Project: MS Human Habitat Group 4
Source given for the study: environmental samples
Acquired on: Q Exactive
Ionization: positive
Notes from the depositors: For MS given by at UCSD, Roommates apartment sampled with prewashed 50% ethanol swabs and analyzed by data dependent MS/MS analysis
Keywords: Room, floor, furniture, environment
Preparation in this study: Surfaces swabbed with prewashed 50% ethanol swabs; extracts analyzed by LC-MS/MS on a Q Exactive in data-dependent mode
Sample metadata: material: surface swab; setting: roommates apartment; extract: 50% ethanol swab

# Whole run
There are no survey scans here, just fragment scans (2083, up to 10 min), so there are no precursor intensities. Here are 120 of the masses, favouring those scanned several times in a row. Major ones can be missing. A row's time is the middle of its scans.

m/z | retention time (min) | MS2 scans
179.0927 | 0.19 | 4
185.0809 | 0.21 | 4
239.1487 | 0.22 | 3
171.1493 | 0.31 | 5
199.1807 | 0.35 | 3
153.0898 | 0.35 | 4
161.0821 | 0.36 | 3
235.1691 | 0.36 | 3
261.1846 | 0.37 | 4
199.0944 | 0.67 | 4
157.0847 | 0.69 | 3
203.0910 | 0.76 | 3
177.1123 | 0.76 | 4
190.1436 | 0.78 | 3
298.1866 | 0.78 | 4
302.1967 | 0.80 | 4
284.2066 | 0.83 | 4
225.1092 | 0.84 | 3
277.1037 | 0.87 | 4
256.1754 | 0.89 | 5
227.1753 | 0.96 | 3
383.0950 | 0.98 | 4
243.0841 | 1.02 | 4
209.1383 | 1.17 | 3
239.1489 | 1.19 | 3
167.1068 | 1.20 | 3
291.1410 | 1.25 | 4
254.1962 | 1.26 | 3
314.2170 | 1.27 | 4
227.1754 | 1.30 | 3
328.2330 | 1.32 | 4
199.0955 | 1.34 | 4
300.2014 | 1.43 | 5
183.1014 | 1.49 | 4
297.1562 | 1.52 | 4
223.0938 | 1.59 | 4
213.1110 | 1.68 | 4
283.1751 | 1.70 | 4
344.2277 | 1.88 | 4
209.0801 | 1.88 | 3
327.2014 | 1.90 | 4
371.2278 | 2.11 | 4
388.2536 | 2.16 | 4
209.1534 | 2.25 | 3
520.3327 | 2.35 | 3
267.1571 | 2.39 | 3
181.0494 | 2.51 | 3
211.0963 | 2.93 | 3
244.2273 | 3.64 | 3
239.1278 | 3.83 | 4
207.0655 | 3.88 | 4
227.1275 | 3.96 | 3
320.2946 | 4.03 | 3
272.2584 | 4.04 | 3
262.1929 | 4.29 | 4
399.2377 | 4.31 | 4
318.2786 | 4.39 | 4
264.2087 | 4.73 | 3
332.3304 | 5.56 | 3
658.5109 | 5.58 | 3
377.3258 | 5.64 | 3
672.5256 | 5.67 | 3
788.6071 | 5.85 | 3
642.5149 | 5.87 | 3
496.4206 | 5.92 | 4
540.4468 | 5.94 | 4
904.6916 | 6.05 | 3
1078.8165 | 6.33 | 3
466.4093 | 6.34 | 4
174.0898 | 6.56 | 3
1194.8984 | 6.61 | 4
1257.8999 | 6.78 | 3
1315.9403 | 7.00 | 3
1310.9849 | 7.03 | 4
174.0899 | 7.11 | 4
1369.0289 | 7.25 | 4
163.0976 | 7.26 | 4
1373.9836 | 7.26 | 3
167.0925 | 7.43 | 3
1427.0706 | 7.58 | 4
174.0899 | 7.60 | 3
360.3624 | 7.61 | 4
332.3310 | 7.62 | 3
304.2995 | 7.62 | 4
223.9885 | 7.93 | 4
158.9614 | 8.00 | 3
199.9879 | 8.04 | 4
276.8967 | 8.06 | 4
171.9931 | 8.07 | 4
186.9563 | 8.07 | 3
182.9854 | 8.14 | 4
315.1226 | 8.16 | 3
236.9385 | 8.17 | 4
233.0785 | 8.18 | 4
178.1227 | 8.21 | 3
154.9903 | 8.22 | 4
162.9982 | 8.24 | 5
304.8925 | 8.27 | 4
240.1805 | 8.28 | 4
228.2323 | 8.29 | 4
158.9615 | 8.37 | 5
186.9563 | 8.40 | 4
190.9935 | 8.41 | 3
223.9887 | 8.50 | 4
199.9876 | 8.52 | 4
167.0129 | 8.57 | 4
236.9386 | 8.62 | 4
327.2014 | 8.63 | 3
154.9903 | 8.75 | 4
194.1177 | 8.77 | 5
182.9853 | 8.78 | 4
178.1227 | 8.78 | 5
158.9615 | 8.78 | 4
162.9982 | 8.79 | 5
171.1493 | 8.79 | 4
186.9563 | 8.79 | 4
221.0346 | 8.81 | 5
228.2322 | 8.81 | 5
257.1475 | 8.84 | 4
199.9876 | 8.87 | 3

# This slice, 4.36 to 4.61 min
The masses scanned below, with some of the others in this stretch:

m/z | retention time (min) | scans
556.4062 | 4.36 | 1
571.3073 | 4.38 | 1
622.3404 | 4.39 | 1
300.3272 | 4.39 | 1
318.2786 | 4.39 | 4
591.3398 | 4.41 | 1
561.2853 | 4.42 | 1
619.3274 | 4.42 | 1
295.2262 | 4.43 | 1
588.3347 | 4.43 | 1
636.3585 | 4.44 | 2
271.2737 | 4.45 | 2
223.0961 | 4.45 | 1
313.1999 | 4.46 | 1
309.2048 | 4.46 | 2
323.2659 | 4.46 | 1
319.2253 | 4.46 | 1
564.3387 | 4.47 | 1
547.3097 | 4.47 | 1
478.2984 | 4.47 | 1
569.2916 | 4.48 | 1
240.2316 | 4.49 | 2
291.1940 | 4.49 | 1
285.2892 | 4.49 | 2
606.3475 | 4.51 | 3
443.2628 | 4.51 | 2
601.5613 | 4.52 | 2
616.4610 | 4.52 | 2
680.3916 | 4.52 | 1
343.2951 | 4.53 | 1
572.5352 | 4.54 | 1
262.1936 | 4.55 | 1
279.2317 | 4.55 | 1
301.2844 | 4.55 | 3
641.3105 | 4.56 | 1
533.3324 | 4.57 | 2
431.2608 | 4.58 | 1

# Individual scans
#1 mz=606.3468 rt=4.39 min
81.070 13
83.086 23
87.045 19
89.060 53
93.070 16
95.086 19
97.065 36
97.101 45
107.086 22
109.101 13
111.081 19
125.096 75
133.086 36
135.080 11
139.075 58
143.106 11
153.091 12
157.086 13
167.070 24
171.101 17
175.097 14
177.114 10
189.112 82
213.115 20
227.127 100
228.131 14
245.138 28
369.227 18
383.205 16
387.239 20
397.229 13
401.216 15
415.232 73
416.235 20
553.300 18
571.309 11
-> Best ion formula, uncertain: C29H52NO12+.
Peaks: 81.070 C6H9+; 83.086 C6H11+; 87.045 C4H7O2+; 89.060 C4H9O2+; 93.070 C7H9+; 95.086 C7H11+; 97.065 C6H9O+; 97.101 C7H13+; 107.086 C8H11+; 109.101 C8H13+; 111.081 C7H11O+; 125.096 C8H13O+; 135.080 C9H11O+; 139.075 C8H11O2+; 143.106 C8H15O2+; 153.091 C9H13O2+; 157.086 C8H13O3+; 167.070 C9H11O3+; 171.101 C9H15O3+; 175.097 C8H15O4+; 177.114 C11H15NO+•; 189.112 C9H17O4+; 213.115 C14H15NO+•; 227.127 C12H19O4+; 245.138 C12H21O5+; 369.227 C20H33O6+; 383.205 C20H31O7+; 387.239 C20H35O7+; 401.216 C20H33O8+; 415.232 C21H35O8+; 553.300 C29H45O10+; 571.309 C29H47O11+

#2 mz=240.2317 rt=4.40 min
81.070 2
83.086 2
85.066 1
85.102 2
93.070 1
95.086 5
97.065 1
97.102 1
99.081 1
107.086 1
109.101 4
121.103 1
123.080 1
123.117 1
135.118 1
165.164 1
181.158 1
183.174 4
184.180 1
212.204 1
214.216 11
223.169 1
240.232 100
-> Composition C15H30NO+; not identified further.
Peaks: 81.070 C6H9+; 83.086 C6H11+; 85.102 C6H13+; 93.070 C7H9+; 95.086 C7H11+; 97.065 C6H9O+; 97.102 C7H13+; 99.081 C6H11O+; 107.086 C8H11+; 109.101 C8H13+; 123.080 C8H11O+; 123.117 C9H15+; 165.164 C12H21+; 181.158 C12H21O+; 183.174 C12H23O+; 214.216 C13H28NO+; 240.232 C15H30NO+ precursor

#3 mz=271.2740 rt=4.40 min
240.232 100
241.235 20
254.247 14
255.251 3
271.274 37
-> Composition C16H35N2O+; not identified further.
Peaks: 240.232 C15H30NO+; 254.247 C16H32NO+; 271.274 C16H35N2O+ precursor

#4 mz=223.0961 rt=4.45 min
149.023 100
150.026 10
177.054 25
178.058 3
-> Likely Diethyl phthalate, CCOC(=O)c1ccccc1C(=O)OCC (C12H14O4, [M+H]+).
Peaks: 149.023 C8H5O3+; 177.054 C10H9O3+
Structure candidates for C12H14O4 [M+H]+, most likely first: Diethyl phthalate, CCOC(=O)c1ccccc1C(=O)OCC 0.86; none of these 0.14

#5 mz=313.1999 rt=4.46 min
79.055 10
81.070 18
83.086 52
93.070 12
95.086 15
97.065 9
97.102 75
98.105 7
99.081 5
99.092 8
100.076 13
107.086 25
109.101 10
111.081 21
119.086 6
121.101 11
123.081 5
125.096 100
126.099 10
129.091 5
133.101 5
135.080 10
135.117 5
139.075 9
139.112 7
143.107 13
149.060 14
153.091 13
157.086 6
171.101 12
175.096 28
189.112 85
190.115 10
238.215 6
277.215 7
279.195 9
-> Best ion formula, uncertain: C17H29O5+.
Peaks: 79.055 C6H7+; 81.070 C6H9+; 83.086 C6H11+; 93.070 C7H9+; 95.086 C7H11+; 97.065 C6H9O+; 97.102 C7H13+; 99.081 C6H11O+; 107.086 C8H11+; 109.101 C8H13+; 111.081 C7H11O+; 119.086 C9H11+; 121.101 C9H13+; 123.081 C8H11O+; 125.096 C8H13O+; 129.091 C7H13O2+; 135.080 C9H11O+; 135.117 C10H15+; 139.075 C8H11O2+; 139.112 C9H15O+; 143.107 C8H15O2+; 149.060 C9H9O2+; 153.091 C9H13O2+; 157.086 C8H13O3+; 171.101 C9H15O3+; 175.096 C8H15O4+; 189.112 C9H17O4+

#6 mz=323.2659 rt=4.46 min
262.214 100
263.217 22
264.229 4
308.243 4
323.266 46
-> Best ion formula, uncertain: C17H36N2NaO2+. Another ion of the same compound would help confirm this.
Peaks: 262.214 C15H29NNaO+; 323.266 C17H36N2NaO2+ precursor

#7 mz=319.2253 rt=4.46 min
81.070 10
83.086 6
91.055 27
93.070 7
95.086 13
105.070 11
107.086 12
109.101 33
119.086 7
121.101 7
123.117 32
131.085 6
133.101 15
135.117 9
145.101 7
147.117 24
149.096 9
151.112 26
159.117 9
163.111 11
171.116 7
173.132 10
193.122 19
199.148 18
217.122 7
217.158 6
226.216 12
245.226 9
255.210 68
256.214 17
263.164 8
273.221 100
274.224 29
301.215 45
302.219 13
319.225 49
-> Composition C20H31O3+; not identified further. Class: Prenol lipids.
Peaks: 81.070 C6H9+; 83.086 C6H11+; 91.055 C7H7+; 93.070 C7H9+; 95.086 C7H11+; 105.070 C8H9+; 107.086 C8H11+; 109.101 C8H13+; 119.086 C9H11+; 121.101 C9H13+; 123.117 C9H15+; 131.085 C10H11+; 135.117 C10H15+; 145.101 C11H13+; 147.117 C11H15+; 149.096 C10H13O+; 151.112 C10H15O+; 159.117 C12H15+; 163.111 C11H15O+; 171.116 C13H15+; 173.132 C13H17+; 193.122 C12H17O2+; 199.148 C15H19+; 217.122 C14H17O2+; 217.158 C15H21O+; 245.226 C18H29+; 255.210 C19H27+; 263.164 C16H23O3+; 273.221 C19H29O+; 301.215 C20H29O2+; 319.225 C20H31O3+ precursor

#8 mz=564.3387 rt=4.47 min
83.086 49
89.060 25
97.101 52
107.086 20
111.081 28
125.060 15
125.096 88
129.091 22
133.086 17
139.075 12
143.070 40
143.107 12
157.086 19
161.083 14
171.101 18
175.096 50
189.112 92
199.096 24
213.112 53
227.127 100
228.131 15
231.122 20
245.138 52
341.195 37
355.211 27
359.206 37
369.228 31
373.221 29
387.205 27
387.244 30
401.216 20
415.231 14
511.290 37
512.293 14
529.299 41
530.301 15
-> Best ion formula, uncertain: C27H50NO11+.
Peaks: 83.086 C6H11+; 89.060 C4H9O2+; 97.101 C7H13+; 107.086 C8H11+; 111.081 C7H11O+; 125.060 C7H9O2+; 125.096 C8H13O+; 129.091 C7H13O2+; 139.075 C8H11O2+; 143.070 C7H11O3+; 143.107 C8H15O2+; 157.086 C8H13O3+; 161.083 C10H11NO+•; 171.101 C9H15O3+; 175.096 C8H15O4+; 189.112 C9H17O4+; 199.096 C10H15O4+; 213.112 C11H17O4+; 227.127 C12H19O4+; 231.122 C11H19O5+; 245.138 C12H21O5+; 341.195 C18H29O6+; 355.211 C19H31O6+; 359.206 C18H31O7+; 369.228 C20H33O6+; 373.221 C19H33O7+; 401.216 C20H33O8+; 415.231 C21H35O8+; 511.290 C27H43O9+; 529.299 C27H45O10+

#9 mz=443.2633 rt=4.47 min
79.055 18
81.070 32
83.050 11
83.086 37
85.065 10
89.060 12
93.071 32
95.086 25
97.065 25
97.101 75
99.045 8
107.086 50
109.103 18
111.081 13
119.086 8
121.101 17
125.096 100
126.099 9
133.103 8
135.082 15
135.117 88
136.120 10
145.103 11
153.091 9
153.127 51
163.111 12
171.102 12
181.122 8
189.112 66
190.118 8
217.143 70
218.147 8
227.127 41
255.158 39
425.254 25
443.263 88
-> Composition C23H39O8+; not identified further. May be an in-source fragment.
Peaks: 79.055 C6H7+; 81.070 C6H9+; 83.050 C5H7O+; 83.086 C6H11+; 85.065 C5H9O+; 89.060 C4H9O2+; 95.086 C7H11+; 97.065 C6H9O+; 97.101 C7H13+; 107.086 C8H11+; 111.081 C7H11O+; 119.086 C9H11+; 121.101 C9H13+; 125.096 C8H13O+; 135.117 C10H15+; 153.091 C9H13O2+; 153.127 C10H17O+; 163.111 C11H15O+; 171.102 C9H15O3+; 181.122 C11H17O2+; 189.112 C9H17O4+; 217.143 C11H21O4+; 227.127 C12H19O4+; 255.158 C14H23O4+; 425.254 C23H37O7+; 443.263 C23H39O8+ precursor

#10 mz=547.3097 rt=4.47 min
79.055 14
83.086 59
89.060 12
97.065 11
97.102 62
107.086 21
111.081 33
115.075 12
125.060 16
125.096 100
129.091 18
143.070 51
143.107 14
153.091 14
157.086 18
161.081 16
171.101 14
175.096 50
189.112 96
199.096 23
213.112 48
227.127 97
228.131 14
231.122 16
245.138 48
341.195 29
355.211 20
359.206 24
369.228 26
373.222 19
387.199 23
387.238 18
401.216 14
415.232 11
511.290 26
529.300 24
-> Best ion formula, uncertain: C27H47O11+.
Peaks: 79.055 C6H7+; 83.086 C6H11+; 89.060 C4H9O2+; 97.065 C6H9O+; 97.102 C7H13+; 107.086 C8H11+; 111.081 C7H11O+; 115.075 C6H11O2+; 125.060 C7H9O2+; 125.096 C8H13O+; 129.091 C7H13O2+; 143.070 C7H11O3+; 143.107 C8H15O2+; 153.091 C9H13O2+; 157.086 C8H13O3+; 161.081 C7H13O4+; 171.101 C9H15O3+; 175.096 C8H15O4+; 189.112 C9H17O4+; 199.096 C10H15O4+; 213.112 C11H17O4+; 227.127 C12H19O4+; 231.122 C11H19O5+; 245.138 C12H21O5+; 341.195 C18H29O6+; 355.211 C19H31O6+; 359.206 C18H31O7+; 369.228 C20H33O6+; 373.222 C19H33O7+; 387.238 C20H35O7+; 401.216 C20H33O8+; 415.232 C21H35O8+; 511.290 C27H43O9+; 529.300 C27H45O10+

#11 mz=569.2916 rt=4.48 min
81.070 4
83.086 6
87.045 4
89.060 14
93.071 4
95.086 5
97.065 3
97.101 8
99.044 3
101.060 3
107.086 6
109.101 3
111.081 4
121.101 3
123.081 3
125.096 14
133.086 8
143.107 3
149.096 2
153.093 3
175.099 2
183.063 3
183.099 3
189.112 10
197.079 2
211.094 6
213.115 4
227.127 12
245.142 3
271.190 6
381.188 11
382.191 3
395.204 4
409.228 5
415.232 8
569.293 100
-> Best ion formula, uncertain: C27H46NaO11+.
Peaks: 81.070 C6H9+; 83.086 C6H11+; 87.045 C4H7O2+; 89.060 C4H9O2+; 95.086 C7H11+; 97.065 C6H9O+; 97.101 C7H13+; 99.044 C5H7O2+; 101.060 C5H9O2+; 107.086 C8H11+; 109.101 C8H13+; 111.081 C7H11O+; 121.101 C9H13+; 123.081 C8H11O+; 125.096 C8H13O+; 143.107 C8H15O2+; 149.096 C10H13O+; 183.063 C7H12NaO4+; 183.099 C8H16NaO3+; 189.112 C9H17O4+; 197.079 C8H14NaO4+; 211.094 C9H16NaO4+; 227.127 C12H19O4+; 271.190 C15H27O4+; 381.188 C18H30NaO7+; 395.204 C19H32NaO7+; 569.293 C27H46NaO11+ precursor

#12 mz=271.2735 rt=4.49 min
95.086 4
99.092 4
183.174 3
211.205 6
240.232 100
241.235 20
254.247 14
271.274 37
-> Tentatively N-[3-(methylamino)propyl]dodecanamide, CCCCCCCCCCCC(=O)NCCCNC or a related isomer (C16H34N2O, [M+H]+).
Peaks: 99.092 C5H11N2+; 211.205 C14H27O+; 240.232 C15H30NO+; 254.247 C16H32NO+; 271.274 C16H35N2O+ precursor

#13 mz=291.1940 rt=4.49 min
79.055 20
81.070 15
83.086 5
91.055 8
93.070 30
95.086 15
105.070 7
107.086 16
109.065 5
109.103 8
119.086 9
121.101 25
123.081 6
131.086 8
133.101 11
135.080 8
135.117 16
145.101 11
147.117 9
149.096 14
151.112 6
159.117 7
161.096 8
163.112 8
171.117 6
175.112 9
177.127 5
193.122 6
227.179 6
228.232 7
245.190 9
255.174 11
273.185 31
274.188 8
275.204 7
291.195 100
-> Composition C18H27O3+; not identified further.
Peaks: 79.055 C6H7+; 81.070 C6H9+; 83.086 C6H11+; 91.055 C7H7+; 93.070 C7H9+; 95.086 C7H11+; 105.070 C8H9+; 107.086 C8H11+; 109.065 C7H9O+; 119.086 C9H11+; 121.101 C9H13+; 123.081 C8H11O+; 131.086 C10H11+; 135.080 C9H11O+; 135.117 C10H15+; 145.101 C11H13+; 147.117 C11H15+; 149.096 C10H13O+; 151.112 C10H15O+; 159.117 C12H15+; 161.096 C11H13O+; 163.112 C11H15O+; 171.117 C13H15+; 175.112 C12H15O+; 177.127 C12H17O+; 193.122 C12H17O2+; 227.179 C17H23+; 245.190 C17H25O+; 255.174 C18H23O+; 273.185 C18H25O2+; 291.195 C18H27O3+ precursor

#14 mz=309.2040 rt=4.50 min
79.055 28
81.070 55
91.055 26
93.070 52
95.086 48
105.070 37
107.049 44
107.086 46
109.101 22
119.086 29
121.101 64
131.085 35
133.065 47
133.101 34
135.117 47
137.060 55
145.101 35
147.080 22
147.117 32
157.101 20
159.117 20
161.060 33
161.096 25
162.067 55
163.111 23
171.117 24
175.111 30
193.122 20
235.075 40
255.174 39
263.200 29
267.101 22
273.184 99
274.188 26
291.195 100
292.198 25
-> Composition C18H29O4+; not identified further.
Peaks: 79.055 C6H7+; 81.070 C6H9+; 91.055 C7H7+; 93.070 C7H9+; 95.086 C7H11+; 105.070 C8H9+; 107.049 C7H7O+; 107.086 C8H11+; 109.101 C8H13+; 119.086 C9H11+; 121.101 C9H13+; 131.085 C10H11+; 133.065 C9H9O+; 135.117 C10H15+; 137.060 C8H9O2+; 145.101 C11H13+; 147.080 C10H11O+; 147.117 C11H15+; 157.101 C12H13+; 159.117 C12H15+; 161.060 C10H9O2+; 161.096 C11H13O+; 162.067 C10H10O2+•; 163.111 C11H15O+; 175.111 C12H15O+; 193.122 C12H17O2+; 255.174 C18H23O+; 263.200 C17H27O2+; 273.184 C18H25O2+; 291.195 C18H27O3+

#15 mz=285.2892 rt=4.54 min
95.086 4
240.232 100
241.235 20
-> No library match. Tentative formulas, best first: C17H37N2O+ 0.63. Top candidate: [M+H]+ of C17H36N2O. Mass differences fit C2H7N to 240.232.

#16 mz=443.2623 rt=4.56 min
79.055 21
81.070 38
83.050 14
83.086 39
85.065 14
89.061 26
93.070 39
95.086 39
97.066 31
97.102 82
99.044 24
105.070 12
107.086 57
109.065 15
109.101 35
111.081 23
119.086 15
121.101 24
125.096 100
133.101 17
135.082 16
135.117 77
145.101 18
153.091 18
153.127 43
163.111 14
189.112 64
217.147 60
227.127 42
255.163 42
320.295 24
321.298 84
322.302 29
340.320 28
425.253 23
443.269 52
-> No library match. No confident formula. Mass differences fit H2O to 425.253. Low-mass fragments fit 145.101 C11H13+, 135.117 C10H15+, 125.096 C8H13O+, 121.101 C9H13+, 119.086 C9H11+, 111.081 C7H11O+, 109.101 C8H13+, 109.065 C7H9O+, 107.086 C8H11+, 105.070 C8H9+, 99.044 C5H7O2+, 97.102 C7H13+, 95.086 C7H11+, 93.070 C7H9+, 85.065 C5H9O+, 83.086 C6H11+, 83.050 C5H7O+, 81.070 C6H9+, 79.055 C6H7+.

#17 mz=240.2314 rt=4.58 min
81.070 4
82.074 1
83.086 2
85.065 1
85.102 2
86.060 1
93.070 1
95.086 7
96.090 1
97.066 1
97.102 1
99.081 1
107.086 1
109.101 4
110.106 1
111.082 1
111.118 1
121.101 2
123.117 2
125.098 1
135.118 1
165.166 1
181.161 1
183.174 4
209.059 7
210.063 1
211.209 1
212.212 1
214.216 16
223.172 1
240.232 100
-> Composition C15H30NO+; not identified further.
Peaks: 81.070 C6H9+; 83.086 C6H11+; 85.065 C5H9O+; 85.102 C6H13+; 86.060 C4H8NO+; 93.070 C7H9+; 95.086 C7H11+; 97.102 C7H13+; 99.081 C6H11O+; 107.086 C8H11+; 109.101 C8H13+; 121.101 C9H13+; 123.117 C9H15+; 183.174 C12H23O+; 214.216 C13H28NO+; 240.232 C15H30NO+ precursor

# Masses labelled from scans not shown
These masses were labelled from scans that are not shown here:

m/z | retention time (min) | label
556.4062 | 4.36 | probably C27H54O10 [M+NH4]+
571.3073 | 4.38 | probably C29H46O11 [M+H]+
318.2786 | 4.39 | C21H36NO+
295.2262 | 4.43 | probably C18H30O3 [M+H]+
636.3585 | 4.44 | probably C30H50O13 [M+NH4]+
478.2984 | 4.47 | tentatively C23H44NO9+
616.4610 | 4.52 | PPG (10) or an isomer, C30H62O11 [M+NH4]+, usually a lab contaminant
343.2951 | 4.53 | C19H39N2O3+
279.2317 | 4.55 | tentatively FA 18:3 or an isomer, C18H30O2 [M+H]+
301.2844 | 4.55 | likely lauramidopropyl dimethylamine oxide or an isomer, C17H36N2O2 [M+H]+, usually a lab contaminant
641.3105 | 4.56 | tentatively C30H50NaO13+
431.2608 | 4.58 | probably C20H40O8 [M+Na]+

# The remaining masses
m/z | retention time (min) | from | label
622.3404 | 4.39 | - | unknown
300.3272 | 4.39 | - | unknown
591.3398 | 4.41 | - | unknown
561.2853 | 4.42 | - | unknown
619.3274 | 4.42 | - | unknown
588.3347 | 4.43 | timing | probably [M+NH4]+ of the molecule that gives 571.3073 (C29H46O11)
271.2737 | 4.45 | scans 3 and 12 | tentatively N-[3-(methylamino)propyl]dodecanamide or an isomer, C16H34N2O [M+H]+, usually a lab contaminant
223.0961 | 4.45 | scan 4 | likely Diethyl phthalate, C12H14O4 [M+H]+, usually a lab contaminant
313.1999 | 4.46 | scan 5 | tentatively C17H29O5+
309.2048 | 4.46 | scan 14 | C18H29O4+
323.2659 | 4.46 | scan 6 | tentatively C17H36N2NaO2+
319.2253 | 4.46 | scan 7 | C20H31O3+
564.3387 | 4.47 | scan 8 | tentatively C27H50NO11+
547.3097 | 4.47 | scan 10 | tentatively C27H47O11+
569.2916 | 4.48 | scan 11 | tentatively C27H46NaO11+
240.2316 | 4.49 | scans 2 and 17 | C15H30NO+
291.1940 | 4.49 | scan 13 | C18H27O3+
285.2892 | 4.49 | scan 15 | unknown
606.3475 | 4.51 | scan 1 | tentatively C29H52NO12+
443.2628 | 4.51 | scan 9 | C23H39O8+
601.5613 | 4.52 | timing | probably [2M+H]+ of the molecule that gives 301.2844 (likely lauramidopropyl dimethylamine oxide or an isomer), usually a lab contaminant
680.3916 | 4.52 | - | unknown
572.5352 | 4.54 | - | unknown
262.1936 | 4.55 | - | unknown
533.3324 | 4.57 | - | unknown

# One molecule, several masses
- At 4.38 min, 2 masses probably come from one molecule, C29H46O11: 571.3073 [M+H]+ and 588.3347 [M+NH4]+.
- At 4.55 min, 2 masses probably come from one molecule, likely lauramidopropyl dimethylamine oxide or an isomer (C17H36N2O2), usually a lab contaminant: 301.2844 [M+H]+ and 601.5613 [2M+H]+.